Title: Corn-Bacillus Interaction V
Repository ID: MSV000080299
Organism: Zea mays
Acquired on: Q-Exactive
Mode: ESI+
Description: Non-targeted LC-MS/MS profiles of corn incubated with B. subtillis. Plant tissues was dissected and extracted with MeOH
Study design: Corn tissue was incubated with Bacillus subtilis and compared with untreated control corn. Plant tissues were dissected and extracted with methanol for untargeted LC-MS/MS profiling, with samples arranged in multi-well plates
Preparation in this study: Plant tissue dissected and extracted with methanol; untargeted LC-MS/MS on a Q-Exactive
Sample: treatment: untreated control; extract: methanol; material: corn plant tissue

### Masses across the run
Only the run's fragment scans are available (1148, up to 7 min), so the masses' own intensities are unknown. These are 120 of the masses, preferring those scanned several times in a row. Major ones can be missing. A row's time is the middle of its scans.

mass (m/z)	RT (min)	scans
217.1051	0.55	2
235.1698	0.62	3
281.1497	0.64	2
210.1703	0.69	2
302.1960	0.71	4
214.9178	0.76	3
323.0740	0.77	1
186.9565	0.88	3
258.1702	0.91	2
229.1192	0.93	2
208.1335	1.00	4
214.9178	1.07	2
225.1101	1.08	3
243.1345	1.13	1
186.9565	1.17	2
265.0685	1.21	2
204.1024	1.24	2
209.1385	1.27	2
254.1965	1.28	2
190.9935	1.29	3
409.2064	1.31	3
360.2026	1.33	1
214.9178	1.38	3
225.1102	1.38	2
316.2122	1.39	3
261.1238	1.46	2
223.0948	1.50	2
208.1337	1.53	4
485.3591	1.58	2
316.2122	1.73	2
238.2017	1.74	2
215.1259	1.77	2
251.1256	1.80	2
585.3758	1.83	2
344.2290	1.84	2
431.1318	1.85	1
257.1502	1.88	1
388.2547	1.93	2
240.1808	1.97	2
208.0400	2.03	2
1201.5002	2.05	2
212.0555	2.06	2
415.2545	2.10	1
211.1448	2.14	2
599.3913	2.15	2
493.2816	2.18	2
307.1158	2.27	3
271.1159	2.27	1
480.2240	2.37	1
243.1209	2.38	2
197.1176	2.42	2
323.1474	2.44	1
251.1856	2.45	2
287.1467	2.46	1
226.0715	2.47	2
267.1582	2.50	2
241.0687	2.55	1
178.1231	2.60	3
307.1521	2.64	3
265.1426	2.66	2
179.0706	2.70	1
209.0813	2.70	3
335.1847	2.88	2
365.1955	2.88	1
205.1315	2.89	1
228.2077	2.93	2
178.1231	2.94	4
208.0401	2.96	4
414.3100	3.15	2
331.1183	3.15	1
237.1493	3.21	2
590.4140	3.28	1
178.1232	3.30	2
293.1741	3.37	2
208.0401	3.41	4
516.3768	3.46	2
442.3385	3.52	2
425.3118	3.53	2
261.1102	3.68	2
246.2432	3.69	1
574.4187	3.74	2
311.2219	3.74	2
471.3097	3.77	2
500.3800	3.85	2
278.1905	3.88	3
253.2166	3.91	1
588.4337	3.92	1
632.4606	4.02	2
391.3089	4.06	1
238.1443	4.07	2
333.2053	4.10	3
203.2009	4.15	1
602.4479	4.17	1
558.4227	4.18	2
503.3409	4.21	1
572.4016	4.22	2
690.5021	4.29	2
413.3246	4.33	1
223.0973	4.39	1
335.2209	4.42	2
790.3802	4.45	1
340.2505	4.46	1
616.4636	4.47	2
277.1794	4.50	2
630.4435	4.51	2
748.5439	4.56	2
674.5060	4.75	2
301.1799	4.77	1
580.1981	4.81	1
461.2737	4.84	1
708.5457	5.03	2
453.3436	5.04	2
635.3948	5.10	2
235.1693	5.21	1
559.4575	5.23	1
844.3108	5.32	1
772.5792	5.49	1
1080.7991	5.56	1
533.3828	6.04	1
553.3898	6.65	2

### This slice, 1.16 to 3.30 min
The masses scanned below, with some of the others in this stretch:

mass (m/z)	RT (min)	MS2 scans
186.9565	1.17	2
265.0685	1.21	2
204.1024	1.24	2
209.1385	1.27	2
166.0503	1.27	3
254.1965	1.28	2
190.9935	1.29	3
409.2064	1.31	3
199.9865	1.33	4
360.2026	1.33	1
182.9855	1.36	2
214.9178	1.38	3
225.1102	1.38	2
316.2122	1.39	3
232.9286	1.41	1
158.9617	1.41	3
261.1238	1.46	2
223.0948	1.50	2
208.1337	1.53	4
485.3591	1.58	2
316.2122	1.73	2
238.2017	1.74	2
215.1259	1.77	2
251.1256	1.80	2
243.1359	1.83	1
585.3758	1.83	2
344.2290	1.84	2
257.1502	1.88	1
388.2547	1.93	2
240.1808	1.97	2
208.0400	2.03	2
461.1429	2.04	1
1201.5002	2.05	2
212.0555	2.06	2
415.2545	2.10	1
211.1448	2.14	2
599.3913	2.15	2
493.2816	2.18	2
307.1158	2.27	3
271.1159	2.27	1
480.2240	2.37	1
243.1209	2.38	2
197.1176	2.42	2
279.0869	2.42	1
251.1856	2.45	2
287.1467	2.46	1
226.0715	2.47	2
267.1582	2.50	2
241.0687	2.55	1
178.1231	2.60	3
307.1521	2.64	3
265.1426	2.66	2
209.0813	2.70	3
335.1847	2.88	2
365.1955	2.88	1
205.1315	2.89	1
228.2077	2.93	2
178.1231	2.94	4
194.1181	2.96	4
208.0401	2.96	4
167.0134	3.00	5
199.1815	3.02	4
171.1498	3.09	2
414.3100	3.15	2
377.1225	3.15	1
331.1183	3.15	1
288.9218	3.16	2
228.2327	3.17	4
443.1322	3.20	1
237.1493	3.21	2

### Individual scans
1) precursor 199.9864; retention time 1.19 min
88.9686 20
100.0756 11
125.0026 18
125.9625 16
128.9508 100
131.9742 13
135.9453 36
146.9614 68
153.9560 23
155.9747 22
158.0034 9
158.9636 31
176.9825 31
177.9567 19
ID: Likely inorganic or metal-containing ion.

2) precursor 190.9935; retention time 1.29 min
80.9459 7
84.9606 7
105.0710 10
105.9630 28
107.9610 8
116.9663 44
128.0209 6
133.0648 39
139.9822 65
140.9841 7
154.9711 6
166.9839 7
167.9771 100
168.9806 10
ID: Likely inorganic or metal-containing ion.

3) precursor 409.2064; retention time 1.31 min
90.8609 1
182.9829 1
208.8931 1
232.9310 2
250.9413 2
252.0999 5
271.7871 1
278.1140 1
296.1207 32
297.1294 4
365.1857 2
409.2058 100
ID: Best ion formula, uncertain: C17H30N4NaO6+.
Peaks: 296.1207 = C11H19N3NaO5+ | 409.2058 = precursor

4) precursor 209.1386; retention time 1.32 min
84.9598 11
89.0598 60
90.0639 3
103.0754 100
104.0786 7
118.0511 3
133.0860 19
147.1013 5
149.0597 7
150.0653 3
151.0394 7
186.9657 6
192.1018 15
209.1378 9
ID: Tentatively COCCOCCOCCOCCO (C9H20O5, [M+H]+). This scan alone may not settle the call.
Peaks: 89.0598 = C4H9O2+ | 103.0754 = C5H11O2+ | 133.0860 = C6H13O3+ (loss of C3H8O2) | 147.1013 = C7H15O3+ (loss of C2H6O2) | 209.1378 = precursor
Possible structures for C9H20O5 [M+H]+ (probability): COCCOCCOCCOCCO, p=63% | not listed, p=37%

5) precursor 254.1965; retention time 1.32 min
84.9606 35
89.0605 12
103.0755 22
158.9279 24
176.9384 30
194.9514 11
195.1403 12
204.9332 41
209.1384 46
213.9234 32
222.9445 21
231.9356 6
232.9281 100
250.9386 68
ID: Best ion formula, uncertain: C11H28NO5+. This scan alone may not settle the call. Some main peaks are unassigned, so the spectrum may be mixed.

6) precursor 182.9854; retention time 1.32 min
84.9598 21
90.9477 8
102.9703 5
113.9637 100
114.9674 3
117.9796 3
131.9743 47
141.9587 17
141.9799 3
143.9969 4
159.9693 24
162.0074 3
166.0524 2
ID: Likely inorganic or metal-containing ion.

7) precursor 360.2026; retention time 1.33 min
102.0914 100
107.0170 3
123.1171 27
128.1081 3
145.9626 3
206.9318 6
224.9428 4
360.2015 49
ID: C17H30NO7+; most likely C17H29NO7 as [M+H]+. No structure assigned.
Peaks: 102.0914 = C5H12NO+ | 123.1171 = C9H15+ | 360.2015 = precursor
Possible structures for C17H29NO7 [M+H]+ (probability): CC1(C)CC(OC(=O)CC(CC(=O)O)C(=O)O)CC(C)(C)N1CCO (in silico), p=13% | not listed, p=87%

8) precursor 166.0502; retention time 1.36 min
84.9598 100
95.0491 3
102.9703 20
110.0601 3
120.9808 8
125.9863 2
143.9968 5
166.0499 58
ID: Likely calcium adduct ion: CaC2H12N3O3+.

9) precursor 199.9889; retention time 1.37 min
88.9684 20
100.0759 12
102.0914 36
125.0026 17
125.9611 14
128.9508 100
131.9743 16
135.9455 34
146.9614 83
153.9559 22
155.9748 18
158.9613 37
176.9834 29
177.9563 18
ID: Likely inorganic or metal-containing ion.

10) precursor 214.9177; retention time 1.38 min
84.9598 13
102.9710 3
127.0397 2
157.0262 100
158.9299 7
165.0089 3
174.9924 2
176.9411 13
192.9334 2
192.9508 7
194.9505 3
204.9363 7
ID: Likely inorganic or metal-containing ion.

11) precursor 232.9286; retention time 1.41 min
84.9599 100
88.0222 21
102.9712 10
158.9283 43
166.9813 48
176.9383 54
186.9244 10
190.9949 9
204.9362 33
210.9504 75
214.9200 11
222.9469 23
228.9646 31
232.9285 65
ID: Likely inorganic or metal-containing ion.

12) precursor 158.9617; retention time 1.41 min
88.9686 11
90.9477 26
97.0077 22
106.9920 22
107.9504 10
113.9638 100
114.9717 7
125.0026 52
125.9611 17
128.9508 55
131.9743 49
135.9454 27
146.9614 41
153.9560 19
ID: Likely salt cluster ion.

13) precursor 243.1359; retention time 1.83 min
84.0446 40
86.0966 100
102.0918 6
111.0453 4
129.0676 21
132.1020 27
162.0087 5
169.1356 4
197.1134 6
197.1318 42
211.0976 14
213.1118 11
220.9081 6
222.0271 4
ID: C11H19N2O4+; most likely C11H18N2O4 as [M+H]+. No structure assigned.
Peaks: 84.0446 = C4H6NO+ | 86.0966 = C5H12N+ | 102.0918 = C5H12NO+ | 132.1020 = C6H14NO2+
Possible structures for C11H18N2O4 [M+H]+ (probability): 3-(5-butan-2-yl-3,6-dioxopiperazin-2-yl)propanoic acid, CCC(C)C1NC(=O)C(CCC(=O)O)NC1=O, p=5% | PyroglutamylIsoleucine, CCC(C)C(NC(=O)C1CCC(=O)N1)C(=O)O, p=5% | Pyroglutamylleucine, CC(C)CC(NC(=O)C1CCC(=O)N1)C(=O)O, p=5% | not listed, p=85%

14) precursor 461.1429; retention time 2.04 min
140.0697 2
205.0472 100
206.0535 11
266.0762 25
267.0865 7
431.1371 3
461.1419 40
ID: C21H26NaO10+; most likely C21H26O10 as [M+Na]+. No structure assigned.
Peaks: 205.0472 = C9H10NaO4+ | 266.0762 = C11H15NaO6+• | 267.0865 = C13H15O6+ | 461.1419 = precursor
Possible structures for C21H26O10 [M+Na]+ (probability): COc1cc(C(=O)C(CO)Oc2c(OC)cc(C(O)C(O)CO)cc2OC)ccc1O (in silico), p=23% | not listed, p=77%

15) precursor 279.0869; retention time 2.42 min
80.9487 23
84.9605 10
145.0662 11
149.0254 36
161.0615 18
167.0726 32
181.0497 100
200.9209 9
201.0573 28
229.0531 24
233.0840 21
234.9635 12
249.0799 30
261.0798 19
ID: No confident formula. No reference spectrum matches.

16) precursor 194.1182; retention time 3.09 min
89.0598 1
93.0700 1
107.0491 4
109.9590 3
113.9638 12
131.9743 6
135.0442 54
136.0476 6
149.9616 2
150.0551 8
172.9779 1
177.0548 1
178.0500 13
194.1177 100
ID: C11H16NO2+; most likely C11H15NO2 as [M+H]+. No structure assigned.
Peaks: 107.0491 = C7H7O+ (loss of C4H9NO) | 135.0442 = C8H7O2+ (loss of C3H9N) | 150.0551 = C8H8NO2+ (loss of C3H8) | 194.1177 = precursor

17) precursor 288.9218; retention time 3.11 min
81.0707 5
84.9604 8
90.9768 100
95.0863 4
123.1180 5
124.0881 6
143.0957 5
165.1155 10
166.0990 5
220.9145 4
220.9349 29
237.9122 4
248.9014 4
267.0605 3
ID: Likely inorganic or metal-containing ion. This scan alone may not settle the call.

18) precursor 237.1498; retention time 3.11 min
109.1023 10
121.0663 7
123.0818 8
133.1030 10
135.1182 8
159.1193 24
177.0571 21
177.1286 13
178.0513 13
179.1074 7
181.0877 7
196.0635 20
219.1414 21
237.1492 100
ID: Best ion formula, uncertain: C14H21O3+.

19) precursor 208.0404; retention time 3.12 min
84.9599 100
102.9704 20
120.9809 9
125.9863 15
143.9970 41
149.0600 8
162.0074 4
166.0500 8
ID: Likely calcium adduct ion: CaC7H10N3O2+.

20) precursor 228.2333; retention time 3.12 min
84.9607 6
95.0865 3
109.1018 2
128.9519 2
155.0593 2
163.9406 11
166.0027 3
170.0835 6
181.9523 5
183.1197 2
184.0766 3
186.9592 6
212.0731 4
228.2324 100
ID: Best ion formula, uncertain: C14H30NO+. This scan alone may not settle the call.

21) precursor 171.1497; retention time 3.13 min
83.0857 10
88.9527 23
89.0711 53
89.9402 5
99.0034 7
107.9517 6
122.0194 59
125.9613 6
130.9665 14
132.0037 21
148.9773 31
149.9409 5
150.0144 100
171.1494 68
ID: Best ion formula, uncertain: C9H19N2O+. This spectrum alone may not be enough to confirm it. Some main peaks are unassigned, so the spectrum may be mixed.

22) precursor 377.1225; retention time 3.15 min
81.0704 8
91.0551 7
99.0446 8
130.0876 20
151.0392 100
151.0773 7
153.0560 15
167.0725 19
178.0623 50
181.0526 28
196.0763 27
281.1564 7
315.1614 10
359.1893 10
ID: Small ions: 99.0446 C5H7O2+, 91.0551 C7H7+, 81.0704 C6H9+. No confident formula. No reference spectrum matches.

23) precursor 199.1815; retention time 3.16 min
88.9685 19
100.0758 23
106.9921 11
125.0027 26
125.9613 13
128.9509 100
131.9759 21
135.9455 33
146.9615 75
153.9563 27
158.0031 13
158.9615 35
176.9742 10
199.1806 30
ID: Best ion formula, uncertain: C11H23N2O+. This spectrum alone may not be enough to confirm it. Some main peaks are unassigned, so the spectrum may be mixed.

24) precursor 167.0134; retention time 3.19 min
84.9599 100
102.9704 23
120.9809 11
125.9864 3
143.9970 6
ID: Likely inorganic or metal-containing ion.

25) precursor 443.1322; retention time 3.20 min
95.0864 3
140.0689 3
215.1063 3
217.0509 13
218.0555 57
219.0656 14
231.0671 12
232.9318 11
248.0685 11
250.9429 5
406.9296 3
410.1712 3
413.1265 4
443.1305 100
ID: No confident formula. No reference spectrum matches.

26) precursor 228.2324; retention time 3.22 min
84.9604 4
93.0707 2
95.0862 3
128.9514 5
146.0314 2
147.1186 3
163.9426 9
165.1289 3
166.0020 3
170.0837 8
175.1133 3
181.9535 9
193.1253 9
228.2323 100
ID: Best ion formula, uncertain: C14H30NO+. This scan alone may not settle the call.

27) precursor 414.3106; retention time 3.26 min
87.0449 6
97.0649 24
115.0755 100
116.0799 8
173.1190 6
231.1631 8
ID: Small ions: 115.0755 C6H11O2+, 97.0649 C6H9O+. No confident formula. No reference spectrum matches.

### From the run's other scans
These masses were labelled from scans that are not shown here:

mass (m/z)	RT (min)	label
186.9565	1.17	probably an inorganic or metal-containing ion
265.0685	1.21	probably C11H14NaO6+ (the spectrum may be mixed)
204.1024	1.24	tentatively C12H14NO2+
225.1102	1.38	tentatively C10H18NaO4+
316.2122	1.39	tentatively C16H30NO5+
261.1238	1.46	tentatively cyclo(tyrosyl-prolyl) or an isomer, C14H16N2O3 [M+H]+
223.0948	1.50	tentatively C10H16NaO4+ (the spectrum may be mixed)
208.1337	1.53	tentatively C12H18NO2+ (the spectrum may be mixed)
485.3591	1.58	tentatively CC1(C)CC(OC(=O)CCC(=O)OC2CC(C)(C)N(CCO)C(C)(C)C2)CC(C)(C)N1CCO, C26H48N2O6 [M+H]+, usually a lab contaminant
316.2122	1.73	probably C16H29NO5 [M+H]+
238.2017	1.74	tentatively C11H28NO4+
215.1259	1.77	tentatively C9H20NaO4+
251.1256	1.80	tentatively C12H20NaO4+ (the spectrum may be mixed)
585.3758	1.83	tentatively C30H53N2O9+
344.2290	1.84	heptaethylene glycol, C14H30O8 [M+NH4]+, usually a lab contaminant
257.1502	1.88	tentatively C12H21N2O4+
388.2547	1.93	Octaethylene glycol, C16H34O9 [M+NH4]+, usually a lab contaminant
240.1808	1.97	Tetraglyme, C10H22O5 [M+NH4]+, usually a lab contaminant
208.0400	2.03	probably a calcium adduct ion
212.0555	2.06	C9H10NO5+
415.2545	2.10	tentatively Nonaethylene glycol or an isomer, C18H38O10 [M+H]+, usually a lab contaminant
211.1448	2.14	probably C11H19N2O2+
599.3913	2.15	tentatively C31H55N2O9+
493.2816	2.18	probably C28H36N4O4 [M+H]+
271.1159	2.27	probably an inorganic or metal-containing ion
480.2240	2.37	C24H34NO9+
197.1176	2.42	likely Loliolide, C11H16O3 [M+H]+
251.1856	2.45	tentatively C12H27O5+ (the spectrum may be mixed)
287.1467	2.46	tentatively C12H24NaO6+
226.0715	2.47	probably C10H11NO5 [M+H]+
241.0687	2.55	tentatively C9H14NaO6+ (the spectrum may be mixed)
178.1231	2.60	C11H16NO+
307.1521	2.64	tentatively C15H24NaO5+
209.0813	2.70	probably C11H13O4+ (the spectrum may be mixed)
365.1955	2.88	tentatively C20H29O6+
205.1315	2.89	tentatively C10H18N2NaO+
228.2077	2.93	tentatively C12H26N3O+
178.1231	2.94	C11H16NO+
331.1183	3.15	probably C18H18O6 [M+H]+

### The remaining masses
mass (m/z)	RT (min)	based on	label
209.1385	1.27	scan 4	tentatively COCCOCCOCCOCCO, C9H20O5 [M+H]+, usually a lab contaminant
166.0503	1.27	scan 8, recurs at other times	probably a calcium adduct ion (perhaps background, or a peak's tail)
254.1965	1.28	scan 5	tentatively C11H28NO5+ (the spectrum may be mixed)
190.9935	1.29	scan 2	probably an inorganic or metal-containing ion
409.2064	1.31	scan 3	tentatively C17H30N4NaO6+
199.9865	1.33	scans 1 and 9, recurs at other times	probably an inorganic or metal-containing ion (perhaps background, or a peak's tail)
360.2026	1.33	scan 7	probably C17H29NO7 [M+H]+
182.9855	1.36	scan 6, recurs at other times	probably an inorganic or metal-containing ion (perhaps background, or a peak's tail)
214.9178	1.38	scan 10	probably an inorganic or metal-containing ion
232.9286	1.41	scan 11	probably an inorganic or metal-containing ion
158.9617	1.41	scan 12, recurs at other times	probably a salt cluster ion (perhaps background, or a peak's tail)
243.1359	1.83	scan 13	probably C11H18N2O4 [M+H]+
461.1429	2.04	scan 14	probably C21H26O10 [M+Na]+
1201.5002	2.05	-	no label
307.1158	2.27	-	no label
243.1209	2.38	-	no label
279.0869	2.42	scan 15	no label
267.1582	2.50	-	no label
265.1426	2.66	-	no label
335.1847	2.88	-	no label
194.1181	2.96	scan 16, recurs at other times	probably C11H15NO2 [M+H]+ (perhaps background, or a peak's tail)
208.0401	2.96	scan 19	probably a calcium adduct ion
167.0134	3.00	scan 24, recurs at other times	probably an inorganic or metal-containing ion (perhaps background, or a peak's tail)
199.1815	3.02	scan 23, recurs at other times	tentatively C11H23N2O+ (the spectrum may be mixed) (perhaps background, or a peak's tail)
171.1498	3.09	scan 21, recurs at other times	tentatively C9H19N2O+ (the spectrum may be mixed) (perhaps background, or a peak's tail)
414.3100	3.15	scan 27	no label
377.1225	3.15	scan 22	no label
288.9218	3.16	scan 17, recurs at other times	probably an inorganic or metal-containing ion (perhaps background, or a peak's tail)
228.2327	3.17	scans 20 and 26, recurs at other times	tentatively C14H30NO+ (perhaps background, or a peak's tail)
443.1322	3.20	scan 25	no label
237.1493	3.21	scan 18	tentatively C14H21O3+